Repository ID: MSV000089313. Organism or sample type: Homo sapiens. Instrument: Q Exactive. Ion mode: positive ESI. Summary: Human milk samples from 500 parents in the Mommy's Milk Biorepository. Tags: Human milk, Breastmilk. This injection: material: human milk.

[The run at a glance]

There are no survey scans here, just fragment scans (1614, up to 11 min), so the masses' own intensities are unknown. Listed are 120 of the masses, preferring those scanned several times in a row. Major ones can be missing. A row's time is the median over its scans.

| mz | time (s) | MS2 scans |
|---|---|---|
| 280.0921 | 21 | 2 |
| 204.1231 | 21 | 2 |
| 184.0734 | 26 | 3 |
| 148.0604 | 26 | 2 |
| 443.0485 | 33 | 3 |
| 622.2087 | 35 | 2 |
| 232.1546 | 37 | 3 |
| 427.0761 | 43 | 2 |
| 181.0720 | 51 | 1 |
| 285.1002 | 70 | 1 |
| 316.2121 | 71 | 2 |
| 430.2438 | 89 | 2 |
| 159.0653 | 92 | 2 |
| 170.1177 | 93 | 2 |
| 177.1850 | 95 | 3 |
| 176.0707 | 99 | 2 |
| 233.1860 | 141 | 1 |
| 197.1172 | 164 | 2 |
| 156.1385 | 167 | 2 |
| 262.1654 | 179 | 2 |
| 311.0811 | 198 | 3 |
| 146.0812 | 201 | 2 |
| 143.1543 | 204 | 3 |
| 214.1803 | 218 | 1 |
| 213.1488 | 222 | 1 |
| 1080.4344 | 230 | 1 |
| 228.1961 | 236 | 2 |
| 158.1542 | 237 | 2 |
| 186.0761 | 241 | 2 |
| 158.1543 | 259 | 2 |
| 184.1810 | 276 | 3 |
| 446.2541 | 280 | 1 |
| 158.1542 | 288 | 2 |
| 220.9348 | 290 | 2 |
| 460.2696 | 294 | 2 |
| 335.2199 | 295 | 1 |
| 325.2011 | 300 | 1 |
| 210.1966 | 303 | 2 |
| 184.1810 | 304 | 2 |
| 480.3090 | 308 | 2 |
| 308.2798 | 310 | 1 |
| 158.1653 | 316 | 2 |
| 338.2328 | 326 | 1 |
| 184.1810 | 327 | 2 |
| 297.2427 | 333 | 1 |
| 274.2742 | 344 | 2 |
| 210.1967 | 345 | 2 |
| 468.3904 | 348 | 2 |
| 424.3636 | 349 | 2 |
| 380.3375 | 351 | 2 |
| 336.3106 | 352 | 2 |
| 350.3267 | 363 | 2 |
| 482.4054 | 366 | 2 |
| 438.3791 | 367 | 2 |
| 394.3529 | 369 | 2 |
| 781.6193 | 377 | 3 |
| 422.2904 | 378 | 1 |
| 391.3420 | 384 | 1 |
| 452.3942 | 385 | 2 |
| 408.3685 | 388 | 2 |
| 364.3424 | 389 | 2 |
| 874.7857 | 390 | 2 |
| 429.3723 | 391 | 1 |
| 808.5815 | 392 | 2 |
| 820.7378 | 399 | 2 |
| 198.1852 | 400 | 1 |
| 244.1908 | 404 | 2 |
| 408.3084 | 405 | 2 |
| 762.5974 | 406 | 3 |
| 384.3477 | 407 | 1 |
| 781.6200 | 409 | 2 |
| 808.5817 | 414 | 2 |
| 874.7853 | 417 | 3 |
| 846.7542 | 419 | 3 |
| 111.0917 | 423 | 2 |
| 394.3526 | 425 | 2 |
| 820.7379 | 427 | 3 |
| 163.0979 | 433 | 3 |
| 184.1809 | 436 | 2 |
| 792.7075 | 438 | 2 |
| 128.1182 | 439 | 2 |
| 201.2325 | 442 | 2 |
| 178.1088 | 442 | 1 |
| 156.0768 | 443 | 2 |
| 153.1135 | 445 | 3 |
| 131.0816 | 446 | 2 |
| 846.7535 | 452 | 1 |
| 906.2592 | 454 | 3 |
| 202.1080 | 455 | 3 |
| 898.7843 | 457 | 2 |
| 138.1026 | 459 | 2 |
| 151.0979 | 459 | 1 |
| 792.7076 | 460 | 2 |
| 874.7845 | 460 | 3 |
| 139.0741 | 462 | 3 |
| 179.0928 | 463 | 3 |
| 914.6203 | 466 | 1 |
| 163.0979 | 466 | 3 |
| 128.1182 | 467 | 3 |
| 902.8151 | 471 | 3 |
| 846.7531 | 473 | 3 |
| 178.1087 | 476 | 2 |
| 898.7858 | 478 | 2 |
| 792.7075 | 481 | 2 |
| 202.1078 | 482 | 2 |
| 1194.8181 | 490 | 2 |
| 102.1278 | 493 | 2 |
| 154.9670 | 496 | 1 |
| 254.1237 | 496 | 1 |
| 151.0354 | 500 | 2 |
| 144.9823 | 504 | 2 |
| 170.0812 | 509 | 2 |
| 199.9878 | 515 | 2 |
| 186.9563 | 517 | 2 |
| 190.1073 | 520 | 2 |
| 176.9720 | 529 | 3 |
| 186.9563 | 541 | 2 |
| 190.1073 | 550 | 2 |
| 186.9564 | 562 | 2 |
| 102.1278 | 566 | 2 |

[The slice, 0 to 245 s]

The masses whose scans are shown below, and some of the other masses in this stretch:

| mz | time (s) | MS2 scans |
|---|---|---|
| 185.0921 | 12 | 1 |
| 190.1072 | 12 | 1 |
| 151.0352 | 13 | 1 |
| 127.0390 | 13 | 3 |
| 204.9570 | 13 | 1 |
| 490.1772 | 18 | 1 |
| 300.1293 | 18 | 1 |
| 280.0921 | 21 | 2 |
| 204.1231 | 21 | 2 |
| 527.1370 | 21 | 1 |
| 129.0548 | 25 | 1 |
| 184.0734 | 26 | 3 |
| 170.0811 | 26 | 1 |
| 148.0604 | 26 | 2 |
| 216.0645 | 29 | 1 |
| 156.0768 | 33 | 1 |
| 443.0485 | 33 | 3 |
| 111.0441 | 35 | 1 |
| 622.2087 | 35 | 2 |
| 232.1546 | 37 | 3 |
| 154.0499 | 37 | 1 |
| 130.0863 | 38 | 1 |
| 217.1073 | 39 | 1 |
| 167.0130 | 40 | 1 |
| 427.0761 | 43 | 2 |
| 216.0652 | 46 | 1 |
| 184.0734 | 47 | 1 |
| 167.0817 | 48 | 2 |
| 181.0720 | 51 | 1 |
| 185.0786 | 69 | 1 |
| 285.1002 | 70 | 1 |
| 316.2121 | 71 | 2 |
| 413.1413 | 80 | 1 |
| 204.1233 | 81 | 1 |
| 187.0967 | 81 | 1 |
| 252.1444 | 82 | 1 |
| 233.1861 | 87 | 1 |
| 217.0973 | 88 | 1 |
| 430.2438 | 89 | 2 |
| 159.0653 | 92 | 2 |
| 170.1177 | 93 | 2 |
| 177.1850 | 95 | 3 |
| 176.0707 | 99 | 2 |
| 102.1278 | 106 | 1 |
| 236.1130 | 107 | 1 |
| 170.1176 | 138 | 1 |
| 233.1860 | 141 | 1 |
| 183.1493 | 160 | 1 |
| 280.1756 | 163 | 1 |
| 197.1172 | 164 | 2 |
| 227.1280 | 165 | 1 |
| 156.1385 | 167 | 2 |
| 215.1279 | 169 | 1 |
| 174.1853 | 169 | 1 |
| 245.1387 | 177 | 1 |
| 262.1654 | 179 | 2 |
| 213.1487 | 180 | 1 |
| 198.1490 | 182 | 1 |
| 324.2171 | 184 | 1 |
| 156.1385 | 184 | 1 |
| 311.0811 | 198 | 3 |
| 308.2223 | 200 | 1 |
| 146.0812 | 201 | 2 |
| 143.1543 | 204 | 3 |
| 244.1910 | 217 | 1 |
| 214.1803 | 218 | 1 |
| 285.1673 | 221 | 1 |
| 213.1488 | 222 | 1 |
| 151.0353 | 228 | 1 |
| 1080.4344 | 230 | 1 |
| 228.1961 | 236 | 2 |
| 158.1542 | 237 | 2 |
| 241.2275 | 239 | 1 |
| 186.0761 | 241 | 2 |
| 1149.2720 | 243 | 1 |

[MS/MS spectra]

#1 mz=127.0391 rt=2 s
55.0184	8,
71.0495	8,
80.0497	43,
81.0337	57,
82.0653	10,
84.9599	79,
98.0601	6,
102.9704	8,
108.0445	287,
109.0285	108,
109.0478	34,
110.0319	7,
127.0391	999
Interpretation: Ion formula C6H7O3+; adduct and structure open.

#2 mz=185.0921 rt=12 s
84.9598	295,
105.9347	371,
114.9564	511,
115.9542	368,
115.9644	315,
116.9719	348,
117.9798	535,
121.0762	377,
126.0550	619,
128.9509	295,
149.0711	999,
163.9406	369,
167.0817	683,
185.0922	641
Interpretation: Ion formula C8H13N2O3+; adduct and structure open. Much of the strong signal is not assigned to this ion.

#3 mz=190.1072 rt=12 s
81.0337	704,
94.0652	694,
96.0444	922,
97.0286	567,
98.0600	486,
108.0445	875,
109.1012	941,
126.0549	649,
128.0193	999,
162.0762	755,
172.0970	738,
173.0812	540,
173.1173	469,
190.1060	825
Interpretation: Ion formula C8H16NO4+; adduct and structure open. (p = 0.92).
Peaks:
- 190.1060 C8H16NO4+ (precursor)
- 173.0812 C8H13O4+
- 172.0970 C8H14NO3+
- 162.0762 C6H12NO4+
- 126.0549 C6H8NO2+
- 108.0445 C6H6NO+
- 98.0600 C5H8NO+
- 97.0286 C5H5O2+
- 96.0444 C5H6NO+
- 94.0652 C6H8N+
- 81.0337 C5H5O+

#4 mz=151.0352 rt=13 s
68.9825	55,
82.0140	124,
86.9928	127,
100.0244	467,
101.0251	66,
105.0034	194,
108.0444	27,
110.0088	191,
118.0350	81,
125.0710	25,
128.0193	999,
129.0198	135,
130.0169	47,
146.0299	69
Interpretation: Probably not a sample metabolite as such: magnesium adduct ion, MgC5H7N2O2+. (p = 0.79)

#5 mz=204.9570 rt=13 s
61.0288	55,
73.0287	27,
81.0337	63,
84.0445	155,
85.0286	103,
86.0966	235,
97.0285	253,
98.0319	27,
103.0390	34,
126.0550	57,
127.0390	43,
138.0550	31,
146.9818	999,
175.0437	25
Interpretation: Reads as inorganic or metal-containing ion. This scan alone may not settle the call. (p = 0.78)

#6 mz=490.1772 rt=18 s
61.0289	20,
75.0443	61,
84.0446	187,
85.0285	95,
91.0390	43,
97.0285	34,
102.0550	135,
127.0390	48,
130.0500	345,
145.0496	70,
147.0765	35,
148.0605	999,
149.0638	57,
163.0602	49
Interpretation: Probably not a sample metabolite as such: magnesium adduct ion, MgC17H30N4O11+. (p = 0.56)

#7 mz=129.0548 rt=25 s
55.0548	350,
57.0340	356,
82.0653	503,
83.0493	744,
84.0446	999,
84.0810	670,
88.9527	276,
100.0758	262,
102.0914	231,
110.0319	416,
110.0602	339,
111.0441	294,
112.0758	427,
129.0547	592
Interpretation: Precursor loses H2O to 111.0441, CH2O2 to 83.0493, C2H2O3 to 55.0548. Low-mass fragments fit 111.0441 C6H7O2+, 84.0446 C4H6NO+, 83.0493 C5H7O+. Commonly read as 84.0446 (glutamate or glutamine fragment), though other structures fit. Formula: undetermined. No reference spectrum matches.

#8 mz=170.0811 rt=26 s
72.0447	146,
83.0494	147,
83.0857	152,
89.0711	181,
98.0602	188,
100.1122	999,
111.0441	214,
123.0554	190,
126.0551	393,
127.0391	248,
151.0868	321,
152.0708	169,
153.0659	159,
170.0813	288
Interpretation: Tentative composition C8H12NO3+. (p = 0.57).
Peaks:
- 170.0813 C8H12NO3+ (precursor)
- 152.0708 C8H10NO2+
- 127.0391 C6H7O3+
- 126.0551 C6H8NO2+
- 111.0441 C6H7O2+
- 98.0602 C5H8NO+
- 83.0857 C6H11+
- 83.0494 C5H7O+
- 72.0447 C3H6NO+

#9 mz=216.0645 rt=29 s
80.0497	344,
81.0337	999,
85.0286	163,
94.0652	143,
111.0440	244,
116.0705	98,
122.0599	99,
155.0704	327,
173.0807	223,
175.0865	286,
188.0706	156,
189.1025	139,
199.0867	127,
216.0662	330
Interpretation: Precursor loses CO to 188.0706. Low-mass fragments fit 155.0704 C8H11O3+, 122.0599 C7H8NO+, 111.0440 C6H7O2+, 94.0652 C6H8N+, 85.0286 C4H5O2+, 81.0337 C5H5O+, 80.0497 C5H6N+. Formula: undetermined. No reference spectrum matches.

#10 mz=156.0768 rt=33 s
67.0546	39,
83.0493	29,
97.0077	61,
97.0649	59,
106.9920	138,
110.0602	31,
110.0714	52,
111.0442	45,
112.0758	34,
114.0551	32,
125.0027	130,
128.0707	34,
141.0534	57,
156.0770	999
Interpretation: Likely formula C6H9N3O2 ([M+H]+, ion C6H10N3O2+).

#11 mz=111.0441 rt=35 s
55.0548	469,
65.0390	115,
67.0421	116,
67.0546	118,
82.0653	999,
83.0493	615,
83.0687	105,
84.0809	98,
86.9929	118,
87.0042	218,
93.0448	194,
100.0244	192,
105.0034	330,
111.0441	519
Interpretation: Likely formula C6H6O2 ([M+H]+, ion C6H7O2+).

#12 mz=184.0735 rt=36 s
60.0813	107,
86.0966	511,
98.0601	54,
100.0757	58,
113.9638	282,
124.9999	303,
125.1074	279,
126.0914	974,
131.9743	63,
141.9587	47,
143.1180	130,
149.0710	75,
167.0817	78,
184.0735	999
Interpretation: Ion formula C5H15NO4P+; adduct and structure open.

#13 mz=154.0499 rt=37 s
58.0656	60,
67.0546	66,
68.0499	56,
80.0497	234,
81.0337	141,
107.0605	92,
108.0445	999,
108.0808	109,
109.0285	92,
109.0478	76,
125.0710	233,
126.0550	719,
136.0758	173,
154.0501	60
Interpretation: Likely formula C7H7NO3 ([M+H]+, ion C7H8NO3+). (p = 0.81).
Peaks:
- 154.0501 C7H8NO3+ (precursor)
- 126.0550 C6H8NO2+
- 109.0285 C6H5O2+
- 108.0445 C6H6NO+
- 81.0337 C5H5O+
- 80.0497 C5H6N+
- 68.0499 C4H6N+
- 67.0546 C5H7+

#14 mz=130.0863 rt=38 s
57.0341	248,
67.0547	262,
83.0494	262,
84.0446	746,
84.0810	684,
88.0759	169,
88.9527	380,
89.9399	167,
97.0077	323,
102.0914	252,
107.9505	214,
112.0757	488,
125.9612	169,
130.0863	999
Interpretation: Likely formula C6H11NO2 ([M+H]+, ion C6H12NO2+). (p = 0.84).
Peaks:
- 130.0863 C6H12NO2+ (precursor)
- 112.0757 C6H10NO+
- 102.0914 C5H12NO+
- 88.0759 C4H10NO+
- 84.0810 C5H10N+
- 84.0446 C4H6NO+
- 83.0494 C5H7O+
- 67.0547 C5H7+
- 57.0341 C3H5O+

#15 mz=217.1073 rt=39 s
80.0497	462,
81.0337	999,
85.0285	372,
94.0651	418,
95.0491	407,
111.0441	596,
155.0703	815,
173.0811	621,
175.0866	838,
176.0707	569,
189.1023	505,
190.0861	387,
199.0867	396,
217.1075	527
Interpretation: Tentative composition C10H17O5+. This scan alone may not settle the call.

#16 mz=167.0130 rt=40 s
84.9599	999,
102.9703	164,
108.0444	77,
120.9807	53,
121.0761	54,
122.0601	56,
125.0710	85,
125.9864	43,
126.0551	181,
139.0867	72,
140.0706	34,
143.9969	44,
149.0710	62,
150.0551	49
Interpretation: Probably not a sample metabolite as such: calcium adduct ion, CaC5H7N2O2+. (p = 0.65)

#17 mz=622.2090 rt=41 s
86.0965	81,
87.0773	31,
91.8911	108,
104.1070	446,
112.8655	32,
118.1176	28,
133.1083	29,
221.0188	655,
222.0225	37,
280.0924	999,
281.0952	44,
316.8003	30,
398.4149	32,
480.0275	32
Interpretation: Low-mass fragments fit 104.1070 C5H14NO+, 86.0965 C5H12N+. Commonly read as 104.1070 (choline), though other structures fit. Formula: undetermined. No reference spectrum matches.

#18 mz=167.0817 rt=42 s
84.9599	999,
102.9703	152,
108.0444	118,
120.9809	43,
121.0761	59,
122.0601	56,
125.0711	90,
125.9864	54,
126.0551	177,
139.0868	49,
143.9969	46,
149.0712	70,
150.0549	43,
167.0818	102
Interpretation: Likely formula C8H10N2O2 ([M+H]+, ion C8H11N2O2+). Much of the strong signal is not assigned to this ion.

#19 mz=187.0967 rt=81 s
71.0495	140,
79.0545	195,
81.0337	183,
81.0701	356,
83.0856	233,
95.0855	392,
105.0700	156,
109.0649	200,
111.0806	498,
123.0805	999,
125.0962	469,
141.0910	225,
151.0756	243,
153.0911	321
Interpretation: Ion formula C9H15O4+; adduct and structure open. (p = 1.00).
Peaks:
- 151.0756 C9H11O2+
- 141.0910 C8H13O2+
- 125.0962 C8H13O+
- 123.0805 C8H11O+
- 111.0806 C7H11O+
- 109.0649 C7H9O+
- 105.0700 C8H9+
- 95.0855 C7H11+
- 83.0856 C6H11+
- 81.0701 C6H9+
- 81.0337 C5H5O+
- 79.0545 C6H7+
- 71.0495 C4H7O+

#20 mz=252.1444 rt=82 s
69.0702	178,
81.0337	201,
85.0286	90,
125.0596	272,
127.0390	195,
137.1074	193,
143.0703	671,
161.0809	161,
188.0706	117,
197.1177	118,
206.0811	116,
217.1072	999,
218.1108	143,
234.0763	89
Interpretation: Likely formula C10H18O6 ([M+NH4]+, ion C10H22NO6+). (p = 0.75).
Chance of each structure for C10H18O6 [M+NH4]+:
- 7-(2,3-dihydroxypropoxy)-7-oxoheptanoic acid, O=C(O)CCCCCC(=O)OCC(O)CO (in silico): 0.11
- 6-O-(2,3-dihydroxypropyl) 1-O-methyl hexanedioate, COC(=O)CCCCC(=O)OCC(O)CO (in silico): 0.04
- other: 0.85
Peaks:
- 217.1072 C10H17O5+
- 161.0809 C7H13O4+
- 143.0703 C7H11O3+
- 127.0390 C6H7O3+
- 125.0596 C7H9O2+
- 85.0286 C4H5O2+
- 81.0337 C5H5O+
- 69.0702 C5H9+

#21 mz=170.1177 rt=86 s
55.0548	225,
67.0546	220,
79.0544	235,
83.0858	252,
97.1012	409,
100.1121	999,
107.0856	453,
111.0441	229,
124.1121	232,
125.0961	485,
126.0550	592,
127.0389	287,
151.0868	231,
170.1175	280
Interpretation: Ion formula C9H16NO2+; adduct and structure open. (p = 1.00).
Peaks:
- 170.1175 C9H16NO2+ (precursor)
- 126.0550 C6H8NO2+
- 125.0961 C8H13O+
- 124.1121 C8H14N+
- 111.0441 C6H7O2+
- 107.0856 C8H11+
- 100.1121 C6H14N+
- 97.1012 C7H13+
- 83.0858 C6H11+
- 79.0544 C6H7+
- 67.0546 C5H7+
- 55.0548 C4H7+

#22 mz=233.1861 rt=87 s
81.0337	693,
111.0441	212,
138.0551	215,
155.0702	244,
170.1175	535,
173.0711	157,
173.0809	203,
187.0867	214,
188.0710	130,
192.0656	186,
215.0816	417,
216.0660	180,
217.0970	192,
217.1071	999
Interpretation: Tentative composition C11H25N2O3+. This ion alone may not settle the call. Much of the strong signal is not assigned to this ion.

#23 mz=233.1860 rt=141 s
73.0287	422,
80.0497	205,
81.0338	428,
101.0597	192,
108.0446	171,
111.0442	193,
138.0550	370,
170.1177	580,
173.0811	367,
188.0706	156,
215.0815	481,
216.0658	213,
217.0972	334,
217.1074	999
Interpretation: Low-mass fragments fit 101.0597 C5H9O2+, 73.0287 C3H5O2+. Formula: undetermined. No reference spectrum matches.

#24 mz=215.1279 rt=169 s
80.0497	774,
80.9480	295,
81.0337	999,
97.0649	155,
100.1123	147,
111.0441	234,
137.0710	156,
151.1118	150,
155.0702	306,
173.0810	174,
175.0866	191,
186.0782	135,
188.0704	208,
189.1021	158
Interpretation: Tentative composition C11H19O4+. This ion alone may not settle the call.

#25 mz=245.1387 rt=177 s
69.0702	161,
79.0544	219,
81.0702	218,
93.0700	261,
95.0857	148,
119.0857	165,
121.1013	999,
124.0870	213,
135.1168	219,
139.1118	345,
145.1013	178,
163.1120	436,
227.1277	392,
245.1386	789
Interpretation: Ion formula C12H21O5+; adduct and structure open. (p = 0.99).
Peaks:
- 245.1386 C12H21O5+ (precursor)
- 227.1277 C12H19O4+
- 163.1120 C11H15O+
- 145.1013 C11H13+
- 139.1118 C9H15O+
- 135.1168 C10H15+
- 121.1013 C9H13+
- 119.0857 C9H11+
- 95.0857 C7H11+
- 93.0700 C7H9+
- 81.0702 C6H9+
- 79.0544 C6H7+
- 69.0702 C5H9+

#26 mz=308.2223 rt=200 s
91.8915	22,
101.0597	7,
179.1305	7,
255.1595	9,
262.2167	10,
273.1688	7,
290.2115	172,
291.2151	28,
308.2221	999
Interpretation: Likely formula C18H29NO3 ([M+H]+, ion C18H30NO3+). (p = 0.98).
Chance of each structure for C18H29NO3 [M+H]+:
- 1-hydroxy-12-(5-hydroxy-6-methylpyridin-2-yl)dodecan-6-one, Cc1nc(CCCCCCC(=O)CCCCCO)ccc1O: 0.06
- 12-(4-hydroxyanilino)dodecanoic acid, O=C(O)CCCCCCCCCCCNc1ccc(O)cc1: 0.04
- O=C(O)CC1(CN2CC3(CCCCC3)CC2=O)CCCCC1: 0.03
- other: 0.87
Peaks:
- 308.2221 C18H30NO3+ (precursor)
- 290.2115 C18H28NO2+
- 262.2167 C17H28NO+
- 101.0597 C5H9O2+

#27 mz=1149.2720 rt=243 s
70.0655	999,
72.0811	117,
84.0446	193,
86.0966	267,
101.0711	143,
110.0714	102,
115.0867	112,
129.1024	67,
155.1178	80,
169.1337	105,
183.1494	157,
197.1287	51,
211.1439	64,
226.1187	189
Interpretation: Low-mass fragments fit 169.1337 C9H17N2O+, 155.1178 C8H15N2O+, 129.1024 C6H13N2O+, 115.0867 C5H11N2O+, 110.0714 C5H8N3+, 101.0711 C4H9N2O+, 86.0966 C5H12N+, 84.0446 C4H6NO+, 72.0811 C4H10N+, 70.0655 C4H8N+. Commonly read as 86.0966 (leucine or isoleucine immonium), 84.0446 (glutamate or glutamine fragment), 70.0655 (proline immonium), though other structures fit. Formula: undetermined. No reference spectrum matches.

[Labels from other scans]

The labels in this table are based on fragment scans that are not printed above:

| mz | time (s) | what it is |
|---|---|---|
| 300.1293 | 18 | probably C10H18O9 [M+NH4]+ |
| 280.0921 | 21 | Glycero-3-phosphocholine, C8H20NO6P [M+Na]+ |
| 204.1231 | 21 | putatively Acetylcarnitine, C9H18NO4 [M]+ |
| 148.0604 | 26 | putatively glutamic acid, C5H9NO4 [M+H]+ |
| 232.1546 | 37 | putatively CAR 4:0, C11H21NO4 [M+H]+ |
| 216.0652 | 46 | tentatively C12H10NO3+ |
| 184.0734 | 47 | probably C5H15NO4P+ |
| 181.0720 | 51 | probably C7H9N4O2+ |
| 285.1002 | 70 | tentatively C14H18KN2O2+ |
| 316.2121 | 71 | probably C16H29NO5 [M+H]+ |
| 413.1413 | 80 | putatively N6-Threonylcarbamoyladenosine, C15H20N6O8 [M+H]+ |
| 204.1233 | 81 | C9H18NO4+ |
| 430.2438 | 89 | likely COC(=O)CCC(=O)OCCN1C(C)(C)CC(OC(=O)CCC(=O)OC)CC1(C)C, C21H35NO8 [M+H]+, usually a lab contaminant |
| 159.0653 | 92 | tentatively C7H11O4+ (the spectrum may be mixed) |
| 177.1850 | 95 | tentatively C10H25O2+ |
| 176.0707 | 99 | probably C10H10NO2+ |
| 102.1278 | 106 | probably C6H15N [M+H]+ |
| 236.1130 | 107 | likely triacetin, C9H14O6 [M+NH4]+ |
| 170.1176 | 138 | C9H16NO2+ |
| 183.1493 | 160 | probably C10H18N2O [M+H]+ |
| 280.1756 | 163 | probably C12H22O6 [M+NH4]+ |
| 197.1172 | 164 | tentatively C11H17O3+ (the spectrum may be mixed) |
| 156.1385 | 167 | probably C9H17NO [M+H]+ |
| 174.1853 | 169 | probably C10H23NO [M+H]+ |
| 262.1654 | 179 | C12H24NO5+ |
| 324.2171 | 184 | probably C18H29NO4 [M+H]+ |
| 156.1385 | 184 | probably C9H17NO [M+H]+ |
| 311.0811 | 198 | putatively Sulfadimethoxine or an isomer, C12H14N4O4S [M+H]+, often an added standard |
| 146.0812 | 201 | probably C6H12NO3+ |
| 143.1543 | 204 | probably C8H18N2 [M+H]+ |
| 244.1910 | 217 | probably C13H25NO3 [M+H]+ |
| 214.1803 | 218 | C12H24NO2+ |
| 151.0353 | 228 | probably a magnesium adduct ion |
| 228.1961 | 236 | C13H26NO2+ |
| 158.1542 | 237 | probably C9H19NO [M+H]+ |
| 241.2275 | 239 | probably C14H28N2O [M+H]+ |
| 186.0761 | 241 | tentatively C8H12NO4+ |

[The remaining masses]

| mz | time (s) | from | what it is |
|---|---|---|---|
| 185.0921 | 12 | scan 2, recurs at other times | probably C8H13N2O3+ (the spectrum may be mixed) (perhaps background, or a peak's tail) |
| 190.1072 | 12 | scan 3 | C8H16NO4+ |
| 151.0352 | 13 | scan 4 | probably a magnesium adduct ion |
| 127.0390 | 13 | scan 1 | probably C6H7O3+ |
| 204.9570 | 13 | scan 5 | probably an inorganic or metal-containing ion |
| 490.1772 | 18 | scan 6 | probably a magnesium adduct ion |
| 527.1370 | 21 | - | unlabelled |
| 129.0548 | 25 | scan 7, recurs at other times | unlabelled (perhaps background, or a peak's tail) |
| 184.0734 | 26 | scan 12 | probably C5H15NO4P+ |
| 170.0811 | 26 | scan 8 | tentatively C8H12NO3+ |
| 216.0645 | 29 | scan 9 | unlabelled |
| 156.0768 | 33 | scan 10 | probably C6H9N3O2 [M+H]+ |
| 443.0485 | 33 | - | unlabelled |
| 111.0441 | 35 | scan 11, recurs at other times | probably C6H6O2 [M+H]+ (perhaps background, or a peak's tail) |
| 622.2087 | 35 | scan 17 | unlabelled |
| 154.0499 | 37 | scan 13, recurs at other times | probably C7H7NO3 [M+H]+ (perhaps background, or a peak's tail) |
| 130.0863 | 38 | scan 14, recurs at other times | probably C6H11NO2 [M+H]+ (perhaps background, or a peak's tail) |
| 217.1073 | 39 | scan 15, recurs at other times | tentatively C10H17O5+ (perhaps background, or a peak's tail) |
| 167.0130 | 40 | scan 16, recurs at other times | probably a calcium adduct ion (perhaps background, or a peak's tail) |
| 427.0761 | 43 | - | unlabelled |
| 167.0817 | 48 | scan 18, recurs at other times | probably C8H10N2O2 [M+H]+ (the spectrum may be mixed) (perhaps background, or a peak's tail) |
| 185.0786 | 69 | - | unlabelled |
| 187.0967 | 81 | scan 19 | C9H15O4+ |
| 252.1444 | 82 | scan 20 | probably C10H18O6 [M+NH4]+ |
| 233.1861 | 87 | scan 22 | tentatively C11H25N2O3+ (the spectrum may be mixed) |
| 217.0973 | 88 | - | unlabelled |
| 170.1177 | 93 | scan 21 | C9H16NO2+ |
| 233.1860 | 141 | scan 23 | unlabelled |
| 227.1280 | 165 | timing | probably [M+H-2H2O]+ of the molecule that gives 280.1756 (C12H22O6) |
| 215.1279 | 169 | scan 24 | tentatively C11H19O4+ |
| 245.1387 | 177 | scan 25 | C12H21O5+ |
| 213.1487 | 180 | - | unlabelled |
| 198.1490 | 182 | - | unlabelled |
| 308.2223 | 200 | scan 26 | probably C18H29NO3 [M+H]+ |
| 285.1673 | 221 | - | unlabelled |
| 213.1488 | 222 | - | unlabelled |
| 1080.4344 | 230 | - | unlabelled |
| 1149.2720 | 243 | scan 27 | unlabelled |

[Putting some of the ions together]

- At 163 s, 2 masses probably come from one molecule, C12H22O6: 280.1756 [M+NH4]+ and 227.1280 [M+H-2H2O]+.